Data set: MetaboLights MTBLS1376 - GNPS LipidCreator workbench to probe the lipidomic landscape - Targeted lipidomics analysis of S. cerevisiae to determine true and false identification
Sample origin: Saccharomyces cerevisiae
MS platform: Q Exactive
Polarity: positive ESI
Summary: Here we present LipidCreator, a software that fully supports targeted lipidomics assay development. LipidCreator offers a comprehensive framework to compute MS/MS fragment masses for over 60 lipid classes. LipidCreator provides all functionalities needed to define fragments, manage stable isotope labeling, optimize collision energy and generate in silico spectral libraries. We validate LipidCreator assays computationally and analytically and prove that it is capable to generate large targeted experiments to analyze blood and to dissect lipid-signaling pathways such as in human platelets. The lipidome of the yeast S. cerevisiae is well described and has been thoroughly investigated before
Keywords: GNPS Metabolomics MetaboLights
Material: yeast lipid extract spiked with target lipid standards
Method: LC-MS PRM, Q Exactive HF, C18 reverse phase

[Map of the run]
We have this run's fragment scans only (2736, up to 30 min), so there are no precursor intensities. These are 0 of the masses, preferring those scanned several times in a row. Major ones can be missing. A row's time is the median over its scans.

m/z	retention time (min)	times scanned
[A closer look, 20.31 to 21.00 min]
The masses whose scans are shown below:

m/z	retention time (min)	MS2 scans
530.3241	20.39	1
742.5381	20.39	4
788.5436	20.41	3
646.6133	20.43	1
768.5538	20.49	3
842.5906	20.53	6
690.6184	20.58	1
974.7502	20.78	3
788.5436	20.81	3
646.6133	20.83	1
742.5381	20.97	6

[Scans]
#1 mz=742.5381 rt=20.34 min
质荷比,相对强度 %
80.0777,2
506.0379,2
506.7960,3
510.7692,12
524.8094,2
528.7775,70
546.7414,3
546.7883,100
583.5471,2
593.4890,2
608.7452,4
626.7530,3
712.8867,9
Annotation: Tentative composition C41H77NO8P+. The call may need more than this one scan. Some main peaks are unassigned, so the spectrum may be mixed.

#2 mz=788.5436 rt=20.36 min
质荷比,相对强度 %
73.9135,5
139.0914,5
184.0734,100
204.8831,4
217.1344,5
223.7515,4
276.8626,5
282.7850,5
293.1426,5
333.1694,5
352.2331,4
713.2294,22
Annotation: Likely formula C42H78NO10P ([M+H]+, ion C42H79NO10P+). (p = 0.73). Likely class: Glycerophospholipids.
Assigned peaks:
  184.0734 C5H15NO4P+
  333.1694 C19H25O5+
  352.2331 C16H34NO7+

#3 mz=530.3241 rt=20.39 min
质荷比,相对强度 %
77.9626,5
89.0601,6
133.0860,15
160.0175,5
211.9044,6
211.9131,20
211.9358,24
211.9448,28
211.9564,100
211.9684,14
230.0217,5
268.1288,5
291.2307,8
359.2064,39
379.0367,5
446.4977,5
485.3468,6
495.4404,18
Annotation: Fragments with one fitting formula: 133.0860 C6H13O3+, 89.0601 C4H9O2+.

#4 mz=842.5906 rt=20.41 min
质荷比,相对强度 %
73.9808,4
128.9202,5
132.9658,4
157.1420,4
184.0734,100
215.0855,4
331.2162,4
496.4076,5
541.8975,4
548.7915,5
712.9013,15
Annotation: Tentative composition C46H85NO10P+. (p = 0.69).
Assigned peaks:
  184.0734 C5H15NO4P+
  215.0855 C17H11+

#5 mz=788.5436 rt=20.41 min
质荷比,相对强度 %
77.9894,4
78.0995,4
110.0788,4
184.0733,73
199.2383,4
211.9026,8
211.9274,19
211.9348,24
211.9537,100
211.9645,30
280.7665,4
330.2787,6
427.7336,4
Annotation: The ion is C42H79NO10P+. Some main peaks are unassigned, so the spectrum may be mixed.

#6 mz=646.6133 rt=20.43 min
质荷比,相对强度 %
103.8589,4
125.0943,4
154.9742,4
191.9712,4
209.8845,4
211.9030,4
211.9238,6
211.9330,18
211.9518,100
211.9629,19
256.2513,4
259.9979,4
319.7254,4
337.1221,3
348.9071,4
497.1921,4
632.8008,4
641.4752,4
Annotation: Reads as inorganic or metal-containing ion. This scan alone may not settle the call. (p = 0.78)

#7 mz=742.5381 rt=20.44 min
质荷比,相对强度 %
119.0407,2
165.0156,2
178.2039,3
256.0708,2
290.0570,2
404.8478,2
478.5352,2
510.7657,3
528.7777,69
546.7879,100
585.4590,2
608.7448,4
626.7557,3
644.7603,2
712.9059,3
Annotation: Tentative composition C41H77NO8P+. The call may need more than this one scan. Some main peaks are unassigned, so the spectrum may be mixed.

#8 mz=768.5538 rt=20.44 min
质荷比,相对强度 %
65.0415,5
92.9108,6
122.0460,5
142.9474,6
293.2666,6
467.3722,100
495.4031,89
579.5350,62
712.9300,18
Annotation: Tentative composition C43H79NO8P+. This scan alone may not settle the call. (p = 0.73).
Assigned peaks:
  467.3722 C28H51O5+
  579.5350 C37H71O4+

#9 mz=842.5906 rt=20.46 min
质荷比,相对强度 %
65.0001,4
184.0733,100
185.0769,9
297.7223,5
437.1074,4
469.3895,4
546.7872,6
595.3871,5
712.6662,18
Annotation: Tentative composition C46H85NO10P+. (p = 0.79).
Assigned peaks:
  184.0733 C5H15NO4P+
  469.3895 C28H53O5+

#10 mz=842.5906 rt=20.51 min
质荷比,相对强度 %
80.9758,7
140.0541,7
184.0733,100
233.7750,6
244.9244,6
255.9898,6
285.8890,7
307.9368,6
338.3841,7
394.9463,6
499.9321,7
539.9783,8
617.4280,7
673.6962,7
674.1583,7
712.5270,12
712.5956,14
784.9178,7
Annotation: Likely formula C46H84NO10P ([M+H]+, ion C46H85NO10P+). (p = 0.71).
Assigned peaks:
  184.0733 C5H15NO4P+
  712.5270 C40H75NO7P+

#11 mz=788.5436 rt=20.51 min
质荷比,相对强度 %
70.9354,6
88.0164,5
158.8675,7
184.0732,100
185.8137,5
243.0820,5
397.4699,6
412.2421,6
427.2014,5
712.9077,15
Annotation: Likely formula C42H78NO10P ([M+H]+, ion C42H79NO10P+). (p = 0.72). Likely class: Glycerophospholipids.
Assigned peaks:
  184.0732 C5H15NO4P+

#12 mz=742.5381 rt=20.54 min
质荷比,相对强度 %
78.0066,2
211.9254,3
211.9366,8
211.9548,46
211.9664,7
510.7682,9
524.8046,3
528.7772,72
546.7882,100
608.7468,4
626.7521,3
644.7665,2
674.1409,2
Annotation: Tentative composition C41H77NO8P+. The call may need more than this one scan. Some main peaks are unassigned, so the spectrum may be mixed.

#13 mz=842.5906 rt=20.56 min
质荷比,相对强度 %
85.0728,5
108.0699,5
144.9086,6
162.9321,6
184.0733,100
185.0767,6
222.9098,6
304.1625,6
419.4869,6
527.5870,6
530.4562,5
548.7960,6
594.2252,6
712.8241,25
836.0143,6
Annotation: Tentative composition C46H85NO10P+. (p = 0.74).
Assigned peaks:
  184.0733 C5H15NO4P+
  530.4562 C34H60NO3+

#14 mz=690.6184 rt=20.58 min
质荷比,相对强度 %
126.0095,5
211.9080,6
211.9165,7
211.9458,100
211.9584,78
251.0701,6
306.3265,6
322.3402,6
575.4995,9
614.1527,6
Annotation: Reads as inorganic or metal-containing ion. This scan alone may not settle the call. (p = 0.78)

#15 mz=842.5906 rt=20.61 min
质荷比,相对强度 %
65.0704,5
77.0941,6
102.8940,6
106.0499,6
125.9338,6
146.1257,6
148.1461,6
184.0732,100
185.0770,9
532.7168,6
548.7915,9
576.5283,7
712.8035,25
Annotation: Likely formula C46H84NO10P ([M+H]+, ion C46H85NO10P+). (p = 0.74).
Assigned peaks:
  106.0499 C3H8NO3+
  184.0732 C5H15NO4P+

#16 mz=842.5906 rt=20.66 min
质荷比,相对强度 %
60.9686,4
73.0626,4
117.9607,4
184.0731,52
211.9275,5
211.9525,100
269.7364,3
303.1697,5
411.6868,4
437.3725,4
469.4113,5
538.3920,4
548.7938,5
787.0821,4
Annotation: Tentative composition C46H85NO10P+. Some main peaks are unassigned, so the spectrum may be mixed.

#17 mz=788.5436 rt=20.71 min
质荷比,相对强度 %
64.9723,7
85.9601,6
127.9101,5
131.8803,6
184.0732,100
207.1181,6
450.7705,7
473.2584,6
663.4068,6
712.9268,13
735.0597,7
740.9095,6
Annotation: Tentative composition C42H79NO10P+. (p = 0.71).
Assigned peaks:
  184.0732 C5H15NO4P+

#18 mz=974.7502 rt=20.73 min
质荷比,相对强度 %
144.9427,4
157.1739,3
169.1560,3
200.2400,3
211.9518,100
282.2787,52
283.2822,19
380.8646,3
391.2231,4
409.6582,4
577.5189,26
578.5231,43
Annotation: Tentative composition C54H104NO13+.

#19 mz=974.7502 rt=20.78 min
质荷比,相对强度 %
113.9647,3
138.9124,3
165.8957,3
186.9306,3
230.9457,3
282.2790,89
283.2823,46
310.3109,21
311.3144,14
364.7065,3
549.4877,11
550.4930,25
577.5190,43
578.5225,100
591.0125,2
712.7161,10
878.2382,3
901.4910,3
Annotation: Tentative composition C54H104NO13+. This scan alone may not settle the call.

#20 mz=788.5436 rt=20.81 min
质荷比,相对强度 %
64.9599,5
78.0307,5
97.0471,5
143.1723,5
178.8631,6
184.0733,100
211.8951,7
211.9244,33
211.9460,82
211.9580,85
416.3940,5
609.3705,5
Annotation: Tentative composition C42H79NO10P+. This scan alone may not settle the call.

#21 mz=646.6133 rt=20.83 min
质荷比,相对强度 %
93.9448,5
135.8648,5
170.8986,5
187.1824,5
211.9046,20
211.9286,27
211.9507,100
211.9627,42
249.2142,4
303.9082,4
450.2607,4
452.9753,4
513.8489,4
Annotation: Reads as inorganic or metal-containing ion. (p = 0.80)

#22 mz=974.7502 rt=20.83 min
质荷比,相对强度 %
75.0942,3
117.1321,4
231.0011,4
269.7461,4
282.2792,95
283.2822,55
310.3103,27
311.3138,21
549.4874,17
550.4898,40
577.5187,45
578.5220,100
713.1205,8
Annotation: Tentative composition C54H104NO13+. This scan alone may not settle the call.

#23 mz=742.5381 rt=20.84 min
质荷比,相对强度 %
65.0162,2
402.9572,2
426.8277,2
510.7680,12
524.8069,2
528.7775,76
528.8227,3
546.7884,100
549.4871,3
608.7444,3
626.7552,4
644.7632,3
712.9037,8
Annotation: Tentative composition C41H77NO8P+. The call may need more than this one scan. Some main peaks are unassigned, so the spectrum may be mixed.

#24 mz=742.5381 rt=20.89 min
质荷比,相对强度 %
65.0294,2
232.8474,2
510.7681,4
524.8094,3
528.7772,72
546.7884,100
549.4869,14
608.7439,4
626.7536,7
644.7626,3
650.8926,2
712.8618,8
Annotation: Tentative composition C41H77NO8P+. The call may need more than this one scan. Some main peaks are unassigned, so the spectrum may be mixed.

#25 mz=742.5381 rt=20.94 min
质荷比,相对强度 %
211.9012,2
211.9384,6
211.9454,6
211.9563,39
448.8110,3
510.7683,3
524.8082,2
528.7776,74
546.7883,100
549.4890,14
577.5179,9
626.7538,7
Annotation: Tentative composition C41H77NO8P+. The call may need more than this one scan. Some main peaks are unassigned, so the spectrum may be mixed.

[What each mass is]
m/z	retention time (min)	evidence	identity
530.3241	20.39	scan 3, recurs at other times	not assigned (perhaps background, or a peak's tail)
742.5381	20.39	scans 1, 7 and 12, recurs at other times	tentatively C41H77NO8P+ (the spectrum may be mixed) (perhaps background, or a peak's tail)
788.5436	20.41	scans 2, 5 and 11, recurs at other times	probably C42H78NO10P [M+H]+ (perhaps background, or a peak's tail)
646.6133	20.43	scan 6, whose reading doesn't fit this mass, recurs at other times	not assigned (perhaps background, or a peak's tail)
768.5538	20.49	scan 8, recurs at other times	tentatively C43H79NO8P+ (perhaps background, or a peak's tail)
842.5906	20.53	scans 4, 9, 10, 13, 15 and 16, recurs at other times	probably C46H84NO10P [M+H]+ (perhaps background, or a peak's tail)
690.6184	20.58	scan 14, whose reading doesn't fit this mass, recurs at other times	not assigned (perhaps background, or a peak's tail)
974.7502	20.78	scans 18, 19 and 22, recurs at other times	tentatively C54H104NO13+ (perhaps background, or a peak's tail)
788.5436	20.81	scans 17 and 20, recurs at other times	tentatively C42H79NO10P+ (perhaps background, or a peak's tail)
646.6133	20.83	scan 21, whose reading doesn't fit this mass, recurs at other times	not assigned (perhaps background, or a peak's tail)
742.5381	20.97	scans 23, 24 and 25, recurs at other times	tentatively C41H77NO8P+ (the spectrum may be mixed) (perhaps background, or a peak's tail)